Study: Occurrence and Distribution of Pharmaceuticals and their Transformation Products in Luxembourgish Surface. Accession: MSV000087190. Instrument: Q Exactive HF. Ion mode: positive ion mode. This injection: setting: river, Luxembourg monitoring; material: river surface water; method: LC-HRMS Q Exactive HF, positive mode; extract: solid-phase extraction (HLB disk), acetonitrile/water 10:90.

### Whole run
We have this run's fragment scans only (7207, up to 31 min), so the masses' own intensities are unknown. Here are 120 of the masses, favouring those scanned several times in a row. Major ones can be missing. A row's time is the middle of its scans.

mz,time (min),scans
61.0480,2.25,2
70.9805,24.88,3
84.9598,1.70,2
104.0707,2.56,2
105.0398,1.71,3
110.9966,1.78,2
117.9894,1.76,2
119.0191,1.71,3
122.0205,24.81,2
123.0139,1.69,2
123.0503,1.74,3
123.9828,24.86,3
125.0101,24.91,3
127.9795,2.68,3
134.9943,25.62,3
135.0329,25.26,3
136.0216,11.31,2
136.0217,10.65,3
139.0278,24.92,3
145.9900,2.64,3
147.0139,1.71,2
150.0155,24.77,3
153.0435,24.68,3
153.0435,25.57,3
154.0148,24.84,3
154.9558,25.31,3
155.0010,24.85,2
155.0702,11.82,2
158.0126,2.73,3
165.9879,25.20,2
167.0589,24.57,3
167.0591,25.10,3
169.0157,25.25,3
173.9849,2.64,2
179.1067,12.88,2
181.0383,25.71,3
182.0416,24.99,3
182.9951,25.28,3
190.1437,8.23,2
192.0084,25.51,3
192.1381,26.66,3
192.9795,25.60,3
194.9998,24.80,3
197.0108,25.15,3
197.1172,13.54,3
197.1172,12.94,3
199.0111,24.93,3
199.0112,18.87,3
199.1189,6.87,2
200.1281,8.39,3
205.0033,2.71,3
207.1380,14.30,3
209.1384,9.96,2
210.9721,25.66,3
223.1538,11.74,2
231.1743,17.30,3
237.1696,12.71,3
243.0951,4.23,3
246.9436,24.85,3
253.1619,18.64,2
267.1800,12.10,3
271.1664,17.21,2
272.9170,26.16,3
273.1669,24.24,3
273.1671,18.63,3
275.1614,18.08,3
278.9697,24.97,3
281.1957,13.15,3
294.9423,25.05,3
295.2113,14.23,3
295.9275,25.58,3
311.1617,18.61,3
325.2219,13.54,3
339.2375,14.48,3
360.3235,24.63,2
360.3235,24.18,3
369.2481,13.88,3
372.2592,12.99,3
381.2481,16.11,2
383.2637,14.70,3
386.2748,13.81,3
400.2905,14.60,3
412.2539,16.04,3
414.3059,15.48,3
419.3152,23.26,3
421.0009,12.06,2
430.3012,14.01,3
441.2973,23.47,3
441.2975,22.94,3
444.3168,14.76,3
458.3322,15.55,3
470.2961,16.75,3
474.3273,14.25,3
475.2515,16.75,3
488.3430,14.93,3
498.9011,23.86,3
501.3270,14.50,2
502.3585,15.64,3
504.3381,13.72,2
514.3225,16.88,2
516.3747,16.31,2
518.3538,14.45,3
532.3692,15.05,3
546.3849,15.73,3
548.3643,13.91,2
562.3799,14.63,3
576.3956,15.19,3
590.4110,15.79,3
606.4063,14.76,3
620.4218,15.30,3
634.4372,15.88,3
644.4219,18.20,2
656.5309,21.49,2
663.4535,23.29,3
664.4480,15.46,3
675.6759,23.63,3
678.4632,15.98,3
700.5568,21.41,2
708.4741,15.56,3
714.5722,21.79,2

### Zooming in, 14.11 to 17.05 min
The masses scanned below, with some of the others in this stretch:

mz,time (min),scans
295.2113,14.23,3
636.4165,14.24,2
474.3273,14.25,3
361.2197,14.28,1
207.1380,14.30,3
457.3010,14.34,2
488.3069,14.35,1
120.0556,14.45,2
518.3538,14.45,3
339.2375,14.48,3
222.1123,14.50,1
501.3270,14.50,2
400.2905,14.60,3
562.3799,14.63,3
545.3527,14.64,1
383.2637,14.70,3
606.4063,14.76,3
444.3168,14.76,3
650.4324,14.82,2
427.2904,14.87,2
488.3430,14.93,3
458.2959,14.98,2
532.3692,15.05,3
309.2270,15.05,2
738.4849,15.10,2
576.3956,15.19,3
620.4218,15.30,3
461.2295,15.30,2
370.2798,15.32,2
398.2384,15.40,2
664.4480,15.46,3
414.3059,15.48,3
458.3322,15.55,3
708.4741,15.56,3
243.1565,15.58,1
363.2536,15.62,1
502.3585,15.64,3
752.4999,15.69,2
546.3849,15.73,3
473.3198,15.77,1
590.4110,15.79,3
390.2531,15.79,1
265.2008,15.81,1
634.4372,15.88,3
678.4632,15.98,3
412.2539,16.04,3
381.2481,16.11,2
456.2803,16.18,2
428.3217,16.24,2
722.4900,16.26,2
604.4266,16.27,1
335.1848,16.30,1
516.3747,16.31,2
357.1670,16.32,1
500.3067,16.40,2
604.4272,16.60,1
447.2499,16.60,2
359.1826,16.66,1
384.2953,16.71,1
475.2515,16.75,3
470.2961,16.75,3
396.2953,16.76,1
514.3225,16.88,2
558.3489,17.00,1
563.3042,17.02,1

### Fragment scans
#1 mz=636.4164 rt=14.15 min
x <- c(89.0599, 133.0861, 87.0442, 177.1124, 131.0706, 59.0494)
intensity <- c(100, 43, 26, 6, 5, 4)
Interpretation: Likely formula C28H58O14 ([M+NH4]+, ion C28H62NO14+). Class: Organooxygen compounds.
Structure candidates for C28H58O14 [M+NH4]+, most likely first: CCOCCOCCOCCOCCOCCOCCOCCOCCOCCOCCOCCOCCOCCO, p=19%; OCCOCCOCCOCCOCCOCCOCCCCOCCOCCOCCOCCOCCOCCO (in silico), p=13%; other, p=68%
Fragment ions: 59.0494 = C3H7O+; 87.0442 = C4H7O2+; 89.0599 = C4H9O2+; 131.0706 = C6H11O3+; 133.0861 = C6H13O3+; 177.1124 = C8H17O4+

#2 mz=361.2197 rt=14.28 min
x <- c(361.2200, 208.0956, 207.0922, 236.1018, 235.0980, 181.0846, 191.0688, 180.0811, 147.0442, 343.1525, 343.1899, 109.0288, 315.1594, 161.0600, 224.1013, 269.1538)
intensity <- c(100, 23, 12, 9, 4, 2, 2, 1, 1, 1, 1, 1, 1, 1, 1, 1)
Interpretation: Ion formula C16H34NaO7+; adduct and structure open. This ion alone may not settle the call.

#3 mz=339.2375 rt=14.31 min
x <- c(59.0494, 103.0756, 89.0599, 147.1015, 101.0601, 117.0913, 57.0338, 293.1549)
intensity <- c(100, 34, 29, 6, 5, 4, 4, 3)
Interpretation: Likely formula C16H34O7 ([M+H]+, ion C16H35O7+).
Fragment ions: 59.0494 = C3H7O+; 89.0599 = C4H9O2+; 101.0601 = C5H9O2+; 103.0756 = C5H11O2+; 117.0913 = C6H13O2+; 147.1015 = C7H15O3+

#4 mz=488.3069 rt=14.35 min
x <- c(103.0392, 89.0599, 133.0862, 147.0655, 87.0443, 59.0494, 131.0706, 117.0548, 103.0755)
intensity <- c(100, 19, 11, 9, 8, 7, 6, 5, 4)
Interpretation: Likely formula C21H42O11 ([M+NH4]+, ion C21H46NO11+).
Structure candidates for C21H42O11 [M+NH4]+, most likely first: CC(C)(C)OC(=O)COCCOCCOCCOCCOCCOCCOCCOCO (in silico), p=15%; CCOC(=O)COCCOCCOCCOCCOCCOCCOCCOCCOC, p=4%; other, p=81%
Fragment ions: 59.0494 = C3H7O+; 87.0443 = C4H7O2+; 89.0599 = C4H9O2+; 103.0392 = C4H7O3+; 103.0755 = C5H11O2+; 117.0548 = C5H9O3+; 131.0706 = C6H11O3+; 133.0862 = C6H13O3+; 147.0655 = C6H11O4+

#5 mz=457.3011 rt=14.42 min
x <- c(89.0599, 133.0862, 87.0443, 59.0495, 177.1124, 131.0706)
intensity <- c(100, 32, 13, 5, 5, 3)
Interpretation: Ion formula C21H45O10+; adduct and structure open.
Fragment ions: 59.0495 = C3H7O+; 87.0443 = C4H7O2+; 89.0599 = C4H9O2+; 133.0862 = C6H13O3+; 177.1124 = C8H17O4+

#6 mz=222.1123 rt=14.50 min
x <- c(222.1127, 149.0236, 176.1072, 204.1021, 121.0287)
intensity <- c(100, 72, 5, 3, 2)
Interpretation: Ion formula C12H16NO3+; adduct and structure open.
Fragment ions: 149.0236 = C8H5O3+ loss of C4H11N; 176.1072 = C11H14NO+ loss of CH2O2; 222.1127 = C12H16NO3+ (precursor)

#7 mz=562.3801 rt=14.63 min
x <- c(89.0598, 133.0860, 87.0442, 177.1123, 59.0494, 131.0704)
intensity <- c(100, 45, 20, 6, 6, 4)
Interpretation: Likely formula C25H52O12 ([M+NH4]+, ion C25H56NO12+). Class: Organooxygen compounds.
Structure candidates for C25H52O12 [M+NH4]+, most likely first: CC(C)OCCOCCOCCOCCOCCOCCOCCOCCOCCOCCOCCO, p=6%; CCOCCOCCOCCOCCOCCOCCOCCOCCOCCOCCOCCOC, p=5%; CC(COCCOCCOCCOCCOCCO)OCC(C)OCC(C)OCCOCCOCCO (in silico), p=4%; other, p=85%
Fragment ions: 59.0494 = C3H7O+; 87.0442 = C4H7O2+; 89.0598 = C4H9O2+; 131.0704 = C6H11O3+; 133.0860 = C6H13O3+; 177.1123 = C8H17O4+

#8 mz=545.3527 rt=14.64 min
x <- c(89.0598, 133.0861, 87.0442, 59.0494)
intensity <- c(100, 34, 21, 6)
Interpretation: Elutes with scan 7, and the two masses fit one molecule, C25H52O12, as [M+NH4]+ there and [M+H]+ here. The ion is then C25H53O12+.
Fragment ions: 59.0494 = C3H7O+; 87.0442 = C4H7O2+; 89.0598 = C4H9O2+; 133.0861 = C6H13O3+

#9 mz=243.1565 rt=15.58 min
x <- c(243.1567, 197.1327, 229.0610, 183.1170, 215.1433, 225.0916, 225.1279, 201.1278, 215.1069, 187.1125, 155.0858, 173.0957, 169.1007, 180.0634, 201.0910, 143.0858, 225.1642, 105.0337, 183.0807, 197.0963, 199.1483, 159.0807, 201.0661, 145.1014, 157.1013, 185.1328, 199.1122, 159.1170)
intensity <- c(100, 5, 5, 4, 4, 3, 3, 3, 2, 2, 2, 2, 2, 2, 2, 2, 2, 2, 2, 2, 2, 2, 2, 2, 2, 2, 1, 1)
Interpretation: No confident match or formula.

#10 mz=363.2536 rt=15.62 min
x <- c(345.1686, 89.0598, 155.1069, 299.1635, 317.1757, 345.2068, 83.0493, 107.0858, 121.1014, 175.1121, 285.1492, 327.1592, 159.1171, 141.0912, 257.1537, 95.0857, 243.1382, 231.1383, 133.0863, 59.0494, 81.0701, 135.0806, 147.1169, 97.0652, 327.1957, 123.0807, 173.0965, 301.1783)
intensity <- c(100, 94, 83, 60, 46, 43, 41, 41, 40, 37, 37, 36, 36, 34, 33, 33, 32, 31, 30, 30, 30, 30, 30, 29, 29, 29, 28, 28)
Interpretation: Ion formula C22H35O4+; adduct and structure open.
Fragment ions: 59.0494 = C3H7O+; 81.0701 = C6H9+; 83.0493 = C5H7O+; 95.0857 = C7H11+; 97.0652 = C6H9O+; 107.0858 = C8H11+; 121.1014 = C9H13+; 123.0807 = C8H11O+; 135.0806 = C9H11O+; 141.0912 = C8H13O2+; 147.1169 = C11H15+; 155.1069 = C9H15O2+; 159.1171 = C12H15+; 173.0965 = C12H13O+; 175.1121 = C12H15O+; 231.1383 = C15H19O2+

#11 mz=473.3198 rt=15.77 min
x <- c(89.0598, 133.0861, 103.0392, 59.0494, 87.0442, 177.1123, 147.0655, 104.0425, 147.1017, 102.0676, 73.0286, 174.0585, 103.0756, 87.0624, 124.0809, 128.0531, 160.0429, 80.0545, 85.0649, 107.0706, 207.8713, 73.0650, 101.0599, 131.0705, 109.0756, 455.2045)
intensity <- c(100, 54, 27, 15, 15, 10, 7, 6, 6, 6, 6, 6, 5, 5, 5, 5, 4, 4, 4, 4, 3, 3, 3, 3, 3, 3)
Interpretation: Small ions: 103.0756 C5H11O2+, 103.0392 C4H7O3+, 89.0598 C4H9O2+, 87.0442 C4H7O2+, 73.0286 C3H5O2+, 59.0494 C3H7O+. Commonly read as 89.0598 (polyethylene glycol unit), though other structures fit.

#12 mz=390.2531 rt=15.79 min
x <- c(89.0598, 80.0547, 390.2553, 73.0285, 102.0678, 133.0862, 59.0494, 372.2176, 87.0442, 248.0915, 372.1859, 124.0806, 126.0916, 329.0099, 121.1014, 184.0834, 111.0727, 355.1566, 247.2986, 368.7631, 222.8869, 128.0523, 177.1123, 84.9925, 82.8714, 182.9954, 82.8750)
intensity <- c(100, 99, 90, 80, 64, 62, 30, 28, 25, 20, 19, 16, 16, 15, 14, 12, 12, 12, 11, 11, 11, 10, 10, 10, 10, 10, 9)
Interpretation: Small ions: 133.0862 C6H13O3+, 126.0916 C7H12NO+, 121.1014 C9H13+, 89.0598 C4H9O2+, 87.0442 C4H7O2+, 73.0285 C3H5O2+, 59.0494 C3H7O+. Commonly read as 133.0862 (polyethylene glycol unit), 89.0598 (polyethylene glycol unit), though other structures fit.

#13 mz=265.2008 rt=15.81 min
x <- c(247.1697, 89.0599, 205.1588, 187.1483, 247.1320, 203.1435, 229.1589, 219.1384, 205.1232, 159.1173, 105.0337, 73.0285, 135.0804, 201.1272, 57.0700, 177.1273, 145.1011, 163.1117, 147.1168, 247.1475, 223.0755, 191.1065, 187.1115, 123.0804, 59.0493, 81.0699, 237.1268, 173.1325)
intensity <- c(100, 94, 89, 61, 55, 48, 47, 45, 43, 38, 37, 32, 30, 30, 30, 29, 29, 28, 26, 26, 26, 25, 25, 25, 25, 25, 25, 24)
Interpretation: Small ions: 89.0599 C4H9O2+, 59.0493 C3H7O+, 57.0700 C4H9+. Commonly read as 89.0599 (polyethylene glycol unit), though other structures fit.

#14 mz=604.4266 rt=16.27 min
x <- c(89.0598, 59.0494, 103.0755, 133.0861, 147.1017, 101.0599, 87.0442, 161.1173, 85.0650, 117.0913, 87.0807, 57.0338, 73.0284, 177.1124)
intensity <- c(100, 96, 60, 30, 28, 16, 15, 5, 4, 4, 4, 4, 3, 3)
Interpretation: Likely formula C28H58O12 ([M+NH4]+, ion C28H62NO12+).
Fragment ions: 59.0494 = C3H7O+; 85.0650 = C5H9O+; 87.0442 = C4H7O2+; 89.0598 = C4H9O2+; 101.0599 = C5H9O2+; 103.0755 = C5H11O2+; 117.0913 = C6H13O2+; 133.0861 = C6H13O3+; 147.1017 = C7H15O3+; 161.1173 = C8H17O3+

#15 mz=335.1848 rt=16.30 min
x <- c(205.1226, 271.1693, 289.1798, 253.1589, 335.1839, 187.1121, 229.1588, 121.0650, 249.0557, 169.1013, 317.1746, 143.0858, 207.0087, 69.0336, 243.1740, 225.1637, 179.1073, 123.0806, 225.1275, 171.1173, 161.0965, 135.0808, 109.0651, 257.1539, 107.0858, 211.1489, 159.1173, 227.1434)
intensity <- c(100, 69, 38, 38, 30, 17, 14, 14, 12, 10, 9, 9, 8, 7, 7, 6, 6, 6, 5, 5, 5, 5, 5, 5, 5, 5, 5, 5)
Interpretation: Ion formula C19H27O5+; adduct and structure open.
Fragment ions: 69.0336 = C4H5O+; 107.0858 = C8H11+; 109.0651 = C7H9O+; 121.0650 = C8H9O+; 123.0806 = C8H11O+; 135.0808 = C9H11O+; 143.0858 = C11H11+; 159.1173 = C12H15+; 161.0965 = C11H13O+; 169.1013 = C13H13+; 171.1173 = C13H15+; 179.1073 = C11H15O2+; 187.1121 = C13H15O+; 205.1226 = C13H17O2+; 211.1489 = C16H19+; 225.1275 = C16H17O+; 225.1637 = C17H21+; 227.1434 = C16H19O+; 229.1588 = C16H21O+; 243.1740 = C17H23O+ loss of C2H4O4; 253.1589 = C18H21O+; 257.1539 = C17H21O2+ loss of C2H6O3; 271.1693 = C18H23O2+ loss of CH2O2 + H2O; 289.1798 = C18H25O3+ loss of CH2O2; 317.1746 = C19H25O4+ loss of H2O; 335.1839 = C19H27O5+ (precursor)

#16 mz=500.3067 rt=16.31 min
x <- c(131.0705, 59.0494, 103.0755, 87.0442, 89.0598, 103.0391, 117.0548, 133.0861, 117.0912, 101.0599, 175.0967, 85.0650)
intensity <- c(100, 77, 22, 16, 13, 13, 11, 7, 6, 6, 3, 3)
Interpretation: Likely formula C22H42O11 ([M+NH4]+, ion C22H46NO11+).
Fragment ions: 59.0494 = C3H7O+; 87.0442 = C4H7O2+; 89.0598 = C4H9O2+; 101.0599 = C5H9O2+; 103.0391 = C4H7O3+; 103.0755 = C5H11O2+; 117.0548 = C5H9O3+; 117.0912 = C6H13O2+; 131.0705 = C6H11O3+; 133.0861 = C6H13O3+

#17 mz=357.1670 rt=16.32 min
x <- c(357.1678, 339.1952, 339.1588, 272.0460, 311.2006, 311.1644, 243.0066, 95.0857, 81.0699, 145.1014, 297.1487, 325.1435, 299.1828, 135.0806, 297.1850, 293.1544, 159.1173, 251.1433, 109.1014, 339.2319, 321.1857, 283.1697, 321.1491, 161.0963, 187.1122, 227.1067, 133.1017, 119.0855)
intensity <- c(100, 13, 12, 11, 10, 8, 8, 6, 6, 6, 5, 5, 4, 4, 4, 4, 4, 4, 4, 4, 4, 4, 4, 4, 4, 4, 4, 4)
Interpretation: Ion formula probably C19H26NaO5+.
Fragment ions: 81.0699 = C6H9+; 95.0857 = C7H11+; 109.1014 = C8H13+; 119.0855 = C9H11+; 133.1017 = C10H13+; 135.0806 = C9H11O+; 145.1014 = C11H13+; 159.1173 = C12H15+; 161.0963 = C11H13O+; 187.1122 = C13H15O+; 227.1067 = C15H15O2+; 251.1433 = C18H19O+; 283.1697 = C19H23O2+; 297.1487 = C19H21O3+; 339.1588 = C19H24NaO4+ loss of H2O; 357.1678 = C19H26NaO5+ (precursor)

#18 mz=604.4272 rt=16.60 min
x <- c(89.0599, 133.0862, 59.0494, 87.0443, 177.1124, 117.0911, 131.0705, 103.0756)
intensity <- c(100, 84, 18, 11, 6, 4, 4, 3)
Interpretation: Likely formula C28H58O12 ([M+NH4]+, ion C28H62NO12+). Class: Organooxygen compounds.
Structure candidates for C28H58O12 [M+NH4]+, most likely first: CC(CO)OCC(C)OCC(C)OCC(C)OCC(C)OCC(C)OCCOCCOCCOCCOCCO (in silico), p=9%; CC(O)COC(C)COC(C)COC(C)COC(C)COC(C)COCCOCCOCCOCCOCCO (in silico), p=4%; other, p=87%
Fragment ions: 59.0494 = C3H7O+; 87.0443 = C4H7O2+; 89.0599 = C4H9O2+; 117.0911 = C6H13O2+; 133.0862 = C6H13O3+; 177.1124 = C8H17O4+

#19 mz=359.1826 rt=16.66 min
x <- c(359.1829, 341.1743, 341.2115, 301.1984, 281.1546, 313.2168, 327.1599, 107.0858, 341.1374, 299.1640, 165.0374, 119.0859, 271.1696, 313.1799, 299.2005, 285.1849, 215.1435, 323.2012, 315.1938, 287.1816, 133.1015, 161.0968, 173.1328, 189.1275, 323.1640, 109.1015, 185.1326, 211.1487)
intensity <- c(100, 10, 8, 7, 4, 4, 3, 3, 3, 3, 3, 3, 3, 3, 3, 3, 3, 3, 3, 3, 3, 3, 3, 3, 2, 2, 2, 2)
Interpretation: Ion formula probably C19H28NaO5+.
Fragment ions: 107.0858 = C8H11+; 109.1015 = C8H13+; 119.0859 = C9H11+; 133.1015 = C10H13+; 161.0968 = C11H13O+; 173.1328 = C13H17+; 185.1326 = C14H17+; 189.1275 = C13H17O+; 211.1487 = C16H19+; 215.1435 = C15H19O+; 271.1696 = C18H23O2+; 281.1546 = C19H21O2+; 285.1849 = C19H25O2+; 299.1640 = C19H23O3+; 315.1938 = C18H28NaO3+ loss of CO2; 341.1743 = C19H26NaO4+ loss of H2O; 359.1829 = C19H28NaO5+ (precursor)

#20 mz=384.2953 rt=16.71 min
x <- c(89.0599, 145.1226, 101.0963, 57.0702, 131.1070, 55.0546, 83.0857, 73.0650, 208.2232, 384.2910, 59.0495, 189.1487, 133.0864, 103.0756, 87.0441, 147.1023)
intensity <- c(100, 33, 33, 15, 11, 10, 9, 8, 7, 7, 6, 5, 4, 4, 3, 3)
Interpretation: Likely formula C18H38O7 ([M+NH4]+, ion C18H42NO7+).
Fragment ions: 55.0546 = C4H7+; 57.0702 = C4H9+; 59.0495 = C3H7O+; 73.0650 = C4H9O+; 83.0857 = C6H11+; 89.0599 = C4H9O2+; 101.0963 = C6H13O+; 103.0756 = C5H11O2+; 131.1070 = C7H15O2+; 133.0864 = C6H13O3+; 145.1226 = C8H17O2+; 189.1487 = C10H21O3+

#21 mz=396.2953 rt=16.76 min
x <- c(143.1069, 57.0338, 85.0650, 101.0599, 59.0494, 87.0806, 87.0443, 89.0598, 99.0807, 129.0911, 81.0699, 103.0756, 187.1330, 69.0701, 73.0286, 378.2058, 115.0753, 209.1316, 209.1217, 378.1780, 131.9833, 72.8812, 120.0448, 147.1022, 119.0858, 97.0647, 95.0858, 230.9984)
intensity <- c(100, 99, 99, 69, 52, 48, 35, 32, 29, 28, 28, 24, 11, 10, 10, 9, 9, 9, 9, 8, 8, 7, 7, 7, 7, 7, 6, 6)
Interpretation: Likely formula C19H38O7 ([M+NH4]+, ion C19H42NO7+).
Fragment ions: 57.0338 = C3H5O+; 59.0494 = C3H7O+; 69.0701 = C5H9+; 73.0286 = C3H5O2+; 81.0699 = C6H9+; 85.0650 = C5H9O+; 87.0443 = C4H7O2+; 87.0806 = C5H11O+; 89.0598 = C4H9O2+; 95.0858 = C7H11+; 97.0647 = C6H9O+; 99.0807 = C6H11O+; 101.0599 = C5H9O2+; 103.0756 = C5H11O2+; 115.0753 = C6H11O2+; 119.0858 = C9H11+; 129.0911 = C7H13O2+; 143.1069 = C8H15O2+; 147.1022 = C7H15O3+; 187.1330 = C10H19O3+

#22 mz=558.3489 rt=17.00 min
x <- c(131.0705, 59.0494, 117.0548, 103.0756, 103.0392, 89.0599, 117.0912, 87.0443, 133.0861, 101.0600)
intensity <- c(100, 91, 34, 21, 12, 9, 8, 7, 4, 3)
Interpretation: Likely formula C25H48O12 ([M+NH4]+, ion C25H52NO12+).
Structure candidates for C25H48O12 [M+NH4]+, most likely first: CCOC(=O)CCOCCOCCOCCOCCOCCOCCOCCOCC(=O)OC(C)(C)C, p=6%; CCOC(=O)COCCOCCOCCOCCOCCOCCOCCOCCC(=O)OC(C)(C)C (in silico), p=5%; other, p=89%
Fragment ions: 59.0494 = C3H7O+; 87.0443 = C4H7O2+; 89.0599 = C4H9O2+; 103.0392 = C4H7O3+; 103.0756 = C5H11O2+; 117.0548 = C5H9O3+; 117.0912 = C6H13O2+; 131.0705 = C6H11O3+; 133.0861 = C6H13O3+

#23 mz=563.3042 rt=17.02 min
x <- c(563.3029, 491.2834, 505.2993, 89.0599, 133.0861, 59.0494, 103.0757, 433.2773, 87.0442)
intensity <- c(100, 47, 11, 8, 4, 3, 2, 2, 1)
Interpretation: Comes out with scan 22, and the two masses fit one molecule, C25H48O12, as [M+NH4]+ there and [M+Na]+ here. So this ion is probably C25H48NaO12+.
Structure candidates for C25H48O12 [M+Na]+, most likely first: CCCCCC(=O)OCCOCCOCCOCCOCCOCCOCCOCCOCCC(=O)O, p=21%; other, p=79%
Fragment ions: 59.0494 = C3H7O+; 89.0599 = C4H9O2+; 103.0757 = C5H11O2+; 133.0861 = C6H13O3+; 563.3029 = C25H48NaO12+ (precursor)

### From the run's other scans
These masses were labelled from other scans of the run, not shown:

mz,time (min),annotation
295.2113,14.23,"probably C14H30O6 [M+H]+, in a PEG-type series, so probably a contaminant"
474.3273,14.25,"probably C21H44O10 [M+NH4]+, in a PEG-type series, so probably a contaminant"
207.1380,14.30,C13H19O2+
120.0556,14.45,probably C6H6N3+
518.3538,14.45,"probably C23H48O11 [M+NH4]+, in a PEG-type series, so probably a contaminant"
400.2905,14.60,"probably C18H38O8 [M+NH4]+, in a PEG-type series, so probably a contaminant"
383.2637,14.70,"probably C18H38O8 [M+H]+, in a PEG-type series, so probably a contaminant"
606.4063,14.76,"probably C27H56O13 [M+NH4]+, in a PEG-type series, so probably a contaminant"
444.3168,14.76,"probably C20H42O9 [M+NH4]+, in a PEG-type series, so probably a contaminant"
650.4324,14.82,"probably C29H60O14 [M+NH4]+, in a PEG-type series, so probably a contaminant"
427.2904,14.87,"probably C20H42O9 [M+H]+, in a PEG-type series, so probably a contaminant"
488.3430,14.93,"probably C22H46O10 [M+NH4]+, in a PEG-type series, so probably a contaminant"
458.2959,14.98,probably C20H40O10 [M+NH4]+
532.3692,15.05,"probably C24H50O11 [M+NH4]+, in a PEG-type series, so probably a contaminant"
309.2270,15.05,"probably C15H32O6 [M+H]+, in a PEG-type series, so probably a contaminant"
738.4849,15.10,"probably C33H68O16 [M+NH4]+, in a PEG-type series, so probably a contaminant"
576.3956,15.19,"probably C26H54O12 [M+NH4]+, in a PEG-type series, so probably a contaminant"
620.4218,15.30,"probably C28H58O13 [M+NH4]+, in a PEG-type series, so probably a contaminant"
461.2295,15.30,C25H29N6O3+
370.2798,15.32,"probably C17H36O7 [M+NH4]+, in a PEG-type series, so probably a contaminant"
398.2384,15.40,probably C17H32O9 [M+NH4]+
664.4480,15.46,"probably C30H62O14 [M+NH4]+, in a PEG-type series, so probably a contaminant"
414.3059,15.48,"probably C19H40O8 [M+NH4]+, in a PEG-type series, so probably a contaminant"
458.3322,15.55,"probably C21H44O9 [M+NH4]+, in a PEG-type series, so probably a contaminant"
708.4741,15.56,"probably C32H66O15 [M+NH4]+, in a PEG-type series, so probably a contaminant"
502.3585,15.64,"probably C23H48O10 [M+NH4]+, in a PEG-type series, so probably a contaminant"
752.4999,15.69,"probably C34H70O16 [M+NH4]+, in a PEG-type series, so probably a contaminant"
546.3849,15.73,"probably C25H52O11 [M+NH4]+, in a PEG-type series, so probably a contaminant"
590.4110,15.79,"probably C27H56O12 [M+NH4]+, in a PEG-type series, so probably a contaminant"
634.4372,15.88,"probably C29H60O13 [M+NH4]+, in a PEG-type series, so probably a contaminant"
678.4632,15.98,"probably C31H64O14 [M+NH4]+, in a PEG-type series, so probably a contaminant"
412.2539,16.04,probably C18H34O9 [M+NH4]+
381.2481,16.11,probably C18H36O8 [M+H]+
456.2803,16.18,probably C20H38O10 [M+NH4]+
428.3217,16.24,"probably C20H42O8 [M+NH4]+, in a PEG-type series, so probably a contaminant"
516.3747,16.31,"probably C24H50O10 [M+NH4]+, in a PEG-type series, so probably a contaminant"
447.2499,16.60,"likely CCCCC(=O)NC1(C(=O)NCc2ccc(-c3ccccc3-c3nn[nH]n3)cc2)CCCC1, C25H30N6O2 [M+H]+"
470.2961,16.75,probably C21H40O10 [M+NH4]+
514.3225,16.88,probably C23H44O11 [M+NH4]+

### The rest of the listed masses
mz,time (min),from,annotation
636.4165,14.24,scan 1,"probably C28H58O14 [M+NH4]+, in a PEG-type series, so probably a contaminant"
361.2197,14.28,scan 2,probably C16H34NaO7+
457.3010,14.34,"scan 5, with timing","probably [M+H]+ of the molecule that gives 474.3273 (C21H44O10), in a PEG-type series, so probably a contaminant"
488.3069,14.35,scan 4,probably C21H42O11 [M+NH4]+
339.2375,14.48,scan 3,"probably C16H34O7 [M+H]+, in a PEG-type series, so probably a contaminant"
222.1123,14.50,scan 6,C12H16NO3+
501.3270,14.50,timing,"probably [M+H]+ of the molecule that gives 518.3538 (C23H48O11), in a PEG-type series, so probably a contaminant"
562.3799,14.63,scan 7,"probably C25H52O12 [M+NH4]+, in a PEG-type series, so probably a contaminant"
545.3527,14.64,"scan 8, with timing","probably [M+H]+ of the molecule that gives 562.3799 (C25H52O12), in a PEG-type series, so probably a contaminant"
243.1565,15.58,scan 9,unknown
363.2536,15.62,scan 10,C22H35O4+
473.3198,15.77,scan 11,unknown
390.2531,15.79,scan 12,unknown
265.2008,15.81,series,"likely an ethoxylated polymer, one of a series 44.026 Da apart in neutral mass"
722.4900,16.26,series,"likely an ethoxylated polymer, one of a series 44.026 Da apart in neutral mass"
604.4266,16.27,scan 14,"probably C28H58O12 [M+NH4]+, in a PEG-type series, so probably a contaminant"
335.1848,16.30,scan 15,C19H27O5+
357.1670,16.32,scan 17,tentatively C19H26NaO5+
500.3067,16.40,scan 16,probably C22H42O11 [M+NH4]+
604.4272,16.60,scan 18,"probably C28H58O12 [M+NH4]+, in a PEG-type series, so probably a contaminant"
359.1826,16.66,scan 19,tentatively C19H28NaO5+
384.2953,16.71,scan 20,"probably C18H38O7 [M+NH4]+, in a PEG-type series, so probably a contaminant"
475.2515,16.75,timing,probably [M+Na]+ of the molecule that gives 470.2961 (C21H40O10)
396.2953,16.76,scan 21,probably C19H38O7 [M+NH4]+
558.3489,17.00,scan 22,probably C25H48O12 [M+NH4]+
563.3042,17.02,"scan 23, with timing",probably [M+Na]+ of the molecule that gives 558.3489 (C25H48O12)

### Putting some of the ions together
- At 14.25 min, 2 masses probably come from one molecule, C21H44O10, in a PEG-type series, so probably a contaminant: 474.3273 [M+NH4]+ and 457.3010 [M+H]+.
- At 14.45 min, 2 masses probably come from one molecule, C23H48O11, in a PEG-type series, so probably a contaminant: 518.3538 [M+NH4]+ and 501.3270 [M+H]+.
- At 14.63 min, 2 masses probably come from one molecule, C25H52O12, in a PEG-type series, so probably a contaminant: 562.3799 [M+NH4]+ and 545.3527 [M+H]+.
- At 16.75 min, 2 masses probably come from one molecule, C21H40O10: 470.2961 [M+NH4]+ and 475.2515 [M+Na]+.
- At 17.00 min, 2 masses probably come from one molecule, C25H48O12: 558.3489 [M+NH4]+ and 563.3042 [M+Na]+.